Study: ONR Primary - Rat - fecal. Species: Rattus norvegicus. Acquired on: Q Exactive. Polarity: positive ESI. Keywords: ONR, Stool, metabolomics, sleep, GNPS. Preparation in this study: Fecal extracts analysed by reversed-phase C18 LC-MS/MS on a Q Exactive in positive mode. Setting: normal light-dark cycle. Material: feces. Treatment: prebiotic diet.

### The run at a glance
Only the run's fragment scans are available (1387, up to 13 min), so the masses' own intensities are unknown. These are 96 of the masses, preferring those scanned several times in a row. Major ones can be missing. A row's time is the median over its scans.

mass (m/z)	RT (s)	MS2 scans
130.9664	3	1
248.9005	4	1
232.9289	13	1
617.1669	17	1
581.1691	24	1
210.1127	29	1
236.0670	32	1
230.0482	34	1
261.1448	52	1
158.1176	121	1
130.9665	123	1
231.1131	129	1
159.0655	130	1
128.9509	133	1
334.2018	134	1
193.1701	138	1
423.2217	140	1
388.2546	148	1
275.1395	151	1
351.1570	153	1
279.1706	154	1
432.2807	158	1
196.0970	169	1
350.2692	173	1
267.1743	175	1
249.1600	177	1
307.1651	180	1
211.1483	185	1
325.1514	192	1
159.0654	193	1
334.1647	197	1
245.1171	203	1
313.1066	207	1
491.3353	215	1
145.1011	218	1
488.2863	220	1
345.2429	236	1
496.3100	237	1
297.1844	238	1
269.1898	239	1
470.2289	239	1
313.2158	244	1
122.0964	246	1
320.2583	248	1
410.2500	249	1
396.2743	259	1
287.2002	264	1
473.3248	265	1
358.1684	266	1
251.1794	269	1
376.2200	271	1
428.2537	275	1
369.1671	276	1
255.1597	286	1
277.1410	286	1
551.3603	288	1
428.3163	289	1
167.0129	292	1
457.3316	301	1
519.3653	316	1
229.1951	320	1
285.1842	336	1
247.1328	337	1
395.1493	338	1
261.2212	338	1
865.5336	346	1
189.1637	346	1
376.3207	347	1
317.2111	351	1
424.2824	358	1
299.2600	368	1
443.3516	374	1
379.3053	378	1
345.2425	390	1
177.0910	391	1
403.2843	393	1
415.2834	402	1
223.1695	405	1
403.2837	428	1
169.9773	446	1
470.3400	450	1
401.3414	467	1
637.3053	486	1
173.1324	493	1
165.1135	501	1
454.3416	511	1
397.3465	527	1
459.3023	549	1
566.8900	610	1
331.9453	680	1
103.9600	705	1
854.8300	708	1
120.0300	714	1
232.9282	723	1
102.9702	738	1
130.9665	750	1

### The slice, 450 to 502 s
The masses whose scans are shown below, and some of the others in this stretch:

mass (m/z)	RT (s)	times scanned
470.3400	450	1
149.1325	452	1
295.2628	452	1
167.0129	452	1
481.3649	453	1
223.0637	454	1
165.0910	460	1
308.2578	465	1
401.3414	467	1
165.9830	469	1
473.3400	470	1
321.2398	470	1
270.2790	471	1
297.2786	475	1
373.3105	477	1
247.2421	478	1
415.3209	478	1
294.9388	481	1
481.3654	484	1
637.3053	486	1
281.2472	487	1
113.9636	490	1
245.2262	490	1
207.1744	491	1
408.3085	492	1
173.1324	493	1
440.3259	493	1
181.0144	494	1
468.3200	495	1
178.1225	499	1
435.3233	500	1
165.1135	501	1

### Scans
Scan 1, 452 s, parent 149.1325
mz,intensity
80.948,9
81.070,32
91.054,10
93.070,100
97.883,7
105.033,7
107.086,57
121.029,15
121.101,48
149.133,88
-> The ion is C11H17+. Confidence 1.00.
Assigned peaks:
  149.133 precursor
  121.101 C9H13+ loss of C2H4
  107.086 C8H11+ loss of C3H6
  93.070 C7H9+ loss of C4H8
  91.054 C7H7+ loss of C4H10
  81.070 C6H9+ loss of C5H8

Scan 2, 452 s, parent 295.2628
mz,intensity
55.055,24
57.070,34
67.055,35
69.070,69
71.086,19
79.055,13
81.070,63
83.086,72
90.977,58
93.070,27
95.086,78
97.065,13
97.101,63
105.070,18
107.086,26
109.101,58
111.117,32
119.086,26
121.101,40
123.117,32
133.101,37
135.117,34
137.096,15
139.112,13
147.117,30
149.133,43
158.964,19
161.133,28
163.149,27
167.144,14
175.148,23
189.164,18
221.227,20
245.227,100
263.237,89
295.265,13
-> Ion C19H35O2+, likely [M+H]+ of C19H34O2; structure open. Confidence 0.82.
Assigned peaks:
  295.265 precursor
  263.237 C18H31O+ loss of CH4O
  245.227 C18H29+
  221.227 C16H29+ loss of C3H6O2
  167.144 C11H19O+ loss of C8H16O
  163.149 C12H19+ loss of C7H16O2
  161.133 C12H17+
  149.133 C11H17+ loss of C8H18O2
  147.117 C11H15+
  139.112 C9H15O+ loss of C10H20O
  137.096 C9H13O+ loss of C10H22O
  135.117 C10H15+ loss of C9H20O2
  133.101 C10H13+
  123.117 C9H15+ loss of C10H20O2
  121.101 C9H13+ loss of C10H22O2
  119.086 C9H11+
  111.117 C8H15+ loss of C11H20O2
  109.101 C8H13+ loss of C11H22O2
  107.086 C8H11+ loss of C11H24O2
  105.070 C8H9+
  97.101 C7H13+ loss of C12H22O2
  97.065 C6H9O+ loss of C13H26O
  95.086 C7H11+
  93.070 C7H9+
  83.086 C6H11+
  81.070 C6H9+
  79.055 C6H7+
  71.086 C5H11+
  69.070 C5H9+
  67.055 C5H7+
  57.070 C4H9+
  55.055 C4H7+

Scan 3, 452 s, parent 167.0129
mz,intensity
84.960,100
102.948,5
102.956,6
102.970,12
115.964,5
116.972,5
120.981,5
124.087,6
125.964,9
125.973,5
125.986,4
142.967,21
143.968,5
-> Reads as inorganic or metal-containing ion. Confidence 0.80.

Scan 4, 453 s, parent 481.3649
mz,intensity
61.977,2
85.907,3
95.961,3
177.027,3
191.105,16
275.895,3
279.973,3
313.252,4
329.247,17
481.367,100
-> Best ion formula, uncertain: C30H50NaO3+. Confidence 0.71.
Assigned peaks:
  481.367 precursor
  191.105 C10H16NaO2+

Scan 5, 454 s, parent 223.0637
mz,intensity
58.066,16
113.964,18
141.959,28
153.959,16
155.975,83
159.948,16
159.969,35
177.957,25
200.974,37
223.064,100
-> Reads as inorganic or metal-containing ion. Confidence 0.80.

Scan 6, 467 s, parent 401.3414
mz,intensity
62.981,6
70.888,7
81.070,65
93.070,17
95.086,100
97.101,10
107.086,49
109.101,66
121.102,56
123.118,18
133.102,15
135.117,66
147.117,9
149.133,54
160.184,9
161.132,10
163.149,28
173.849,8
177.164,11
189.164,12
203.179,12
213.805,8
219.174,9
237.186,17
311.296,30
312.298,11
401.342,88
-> The ion is C27H45O2+. Confidence 1.00. Likely class: Steroids and steroid derivatives.
Assigned peaks:
  401.342 precursor
  237.186 C15H25O2+ loss of C12H20
  219.174 C15H23O+ loss of C12H22O
  203.179 C15H23+ loss of C12H22O2
  189.164 C14H21+
  177.164 C13H21+
  163.149 C12H19+
  161.132 C12H17+
  149.133 C11H17+
  147.117 C11H15+
  135.117 C10H15+
  133.102 C10H13+
  123.118 C9H15+
  121.102 C9H13+
  109.101 C8H13+
  107.086 C8H11+
  97.101 C7H13+
  95.086 C7H11+
  93.070 C7H9+
  81.070 C6H9+
Candidates for C27H46O3 [M+H-H2O]+, with the chance of each:
  3beta-Hydroxy-5beta-cholestan-26-oic acid, CC(CCCC(C)C1CCC2C3CCC4CC(O)CCC4(C)C3CCC12C)C(=O)O: 0.26
  CC(CCCC(C)C1CCC2C3CCC4CCCC(O)C4(C)C3CCC12C)C(=O)O: 0.04
  CCC1CC2C3CCC(C(C)CC(C)C(=O)O)C3(C)CCC2C2(C)CCC(O)CC12: 0.03
  not listed: 0.67

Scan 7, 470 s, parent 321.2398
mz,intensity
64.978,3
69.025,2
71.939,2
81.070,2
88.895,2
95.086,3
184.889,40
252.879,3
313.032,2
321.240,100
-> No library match. Formula: undetermined. Low-mass fragments fit 95.086 C7H11+, 81.070 C6H9+.

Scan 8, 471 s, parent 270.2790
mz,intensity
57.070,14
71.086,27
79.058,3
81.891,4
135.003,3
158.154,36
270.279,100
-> Ion C17H36NO+, likely [M+H]+ of C17H35NO; structure open. Confidence 0.97.
Assigned peaks:
  270.279 precursor
  158.154 C9H20NO+ loss of C8H16
  71.086 C5H11+ loss of C12H25NO
  57.070 C4H9+
Candidates for C17H35NO [M+H]+, with the chance of each:
  N,N-bis(2-ethylhexyl)formamide, CCCCC(CC)CN(C=O)CC(CC)CCCC: 0.28
  N,N-dioctylformamide, CCCCCCCCN(C=O)CCCCCCCC: 0.06
  N-octylnonanamide, CCCCCCCCNC(=O)CCCCCCCC: 0.04
  not listed: 0.62

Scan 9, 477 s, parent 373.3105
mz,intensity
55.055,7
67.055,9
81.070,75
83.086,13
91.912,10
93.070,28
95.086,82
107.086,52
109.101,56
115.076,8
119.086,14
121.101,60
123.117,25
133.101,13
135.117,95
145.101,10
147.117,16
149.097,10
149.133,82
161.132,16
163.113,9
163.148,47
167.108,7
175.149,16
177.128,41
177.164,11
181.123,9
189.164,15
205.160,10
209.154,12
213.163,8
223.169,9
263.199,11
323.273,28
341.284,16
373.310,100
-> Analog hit: Lithocholic acid | CC(CCC(=O)O)C1CCC2C3CCC4CC(O)CCC4(C)C3CCC12C | [M+H-H2O]+ | delta +14.0157 | +CH2. Ion formula C25H41O2+. Probably one more CH2 (methylated form or homolog); the site is not known. Treat the relationship as a lead only.
Assigned peaks:
  373.310 precursor
  323.273 C24H35+
  209.154 C13H21O2+ loss of C12H20
  189.164 C14H21+ loss of C11H20O2
  181.123 C11H17O2+ loss of C14H24
  177.164 C13H21+ loss of C12H20O2
  177.128 C12H17O+ loss of C13H24O
  175.149 C13H19+ loss of C12H22O2
  167.108 C10H15O2+
  163.148 C12H19+
  161.132 C12H17+
  149.133 C11H17+
  149.097 C10H13O+
  147.117 C11H15+
  145.101 C11H13+
  135.117 C10H15+
  133.101 C10H13+
  123.117 C9H15+
  121.101 C9H13+
  119.086 C9H11+
  115.076 C6H11O2+
  109.101 C8H13+
  107.086 C8H11+
  95.086 C7H11+
  93.070 C7H9+
  83.086 C6H11+
  81.070 C6H9+
  67.055 C5H7+

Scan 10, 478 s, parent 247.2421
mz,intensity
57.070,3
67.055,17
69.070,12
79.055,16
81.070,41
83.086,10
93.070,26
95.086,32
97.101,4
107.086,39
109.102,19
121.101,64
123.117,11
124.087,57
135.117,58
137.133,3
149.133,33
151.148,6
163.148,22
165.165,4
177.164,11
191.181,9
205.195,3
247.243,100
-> The ion is C18H31+. Confidence 1.00.
Assigned peaks:
  247.243 precursor
  205.195 C15H25+ loss of C3H6
  191.181 C14H23+ loss of C4H8
  177.164 C13H21+ loss of C5H10
  165.165 C12H21+ loss of C6H10
  163.148 C12H19+ loss of C6H12
  151.148 C11H19+ loss of C7H12
  149.133 C11H17+ loss of C7H14
  137.133 C10H17+ loss of C8H14
  135.117 C10H15+ loss of C8H16
  123.117 C9H15+ loss of C9H16
  121.101 C9H13+ loss of C9H18
  109.102 C8H13+ loss of C10H18
  107.086 C8H11+ loss of C10H20
  97.101 C7H13+ loss of C11H18
  95.086 C7H11+ loss of C11H20
  93.070 C7H9+ loss of C11H22
  83.086 C6H11+ loss of C12H20
  81.070 C6H9+ loss of C12H22
  79.055 C6H7+ loss of C12H24
  69.070 C5H9+ loss of C13H22
  67.055 C5H7+ loss of C13H24
  57.070 C4H9+ loss of C14H22

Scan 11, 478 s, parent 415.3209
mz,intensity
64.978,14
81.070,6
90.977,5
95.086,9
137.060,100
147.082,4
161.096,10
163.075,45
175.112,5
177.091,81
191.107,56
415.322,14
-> The ion is C27H43O3+. Confidence 0.99.
Assigned peaks:
  415.322 precursor
  191.107 C12H15O2+
  177.091 C11H13O2+
  175.112 C12H15O+
  163.075 C10H11O2+
  161.096 C11H13O+
  147.082 C10H11O+
  137.060 C8H9O2+
  95.086 C7H11+
  81.070 C6H9+

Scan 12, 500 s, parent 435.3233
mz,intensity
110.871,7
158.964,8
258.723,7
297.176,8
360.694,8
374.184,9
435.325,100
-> Best ion formula, uncertain: C28H44NaO2+.

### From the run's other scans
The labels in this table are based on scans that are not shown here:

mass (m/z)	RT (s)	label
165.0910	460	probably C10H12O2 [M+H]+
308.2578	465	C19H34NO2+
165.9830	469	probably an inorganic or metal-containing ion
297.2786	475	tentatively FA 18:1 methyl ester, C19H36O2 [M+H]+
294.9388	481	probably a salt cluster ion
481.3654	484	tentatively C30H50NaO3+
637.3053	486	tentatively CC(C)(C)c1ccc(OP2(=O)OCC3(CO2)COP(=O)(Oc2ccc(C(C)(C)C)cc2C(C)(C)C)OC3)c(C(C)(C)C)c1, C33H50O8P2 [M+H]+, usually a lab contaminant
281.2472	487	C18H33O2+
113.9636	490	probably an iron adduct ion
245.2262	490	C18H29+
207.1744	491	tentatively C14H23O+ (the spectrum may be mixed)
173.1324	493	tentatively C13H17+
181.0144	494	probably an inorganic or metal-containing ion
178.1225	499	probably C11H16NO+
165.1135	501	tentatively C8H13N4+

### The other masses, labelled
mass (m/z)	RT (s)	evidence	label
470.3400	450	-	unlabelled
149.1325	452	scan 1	C11H17+
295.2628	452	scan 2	probably C19H34O2 [M+H]+
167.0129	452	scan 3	probably an inorganic or metal-containing ion
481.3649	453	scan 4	tentatively C30H50NaO3+
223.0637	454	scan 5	probably an inorganic or metal-containing ion
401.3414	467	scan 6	C27H45O2+
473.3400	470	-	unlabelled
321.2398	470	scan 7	unlabelled
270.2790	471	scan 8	probably C17H35NO [M+H]+
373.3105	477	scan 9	C25H41O2+
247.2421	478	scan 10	C18H31+
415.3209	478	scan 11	C27H43O3+
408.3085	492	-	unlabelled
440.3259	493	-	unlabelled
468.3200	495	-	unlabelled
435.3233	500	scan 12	tentatively C28H44NaO2+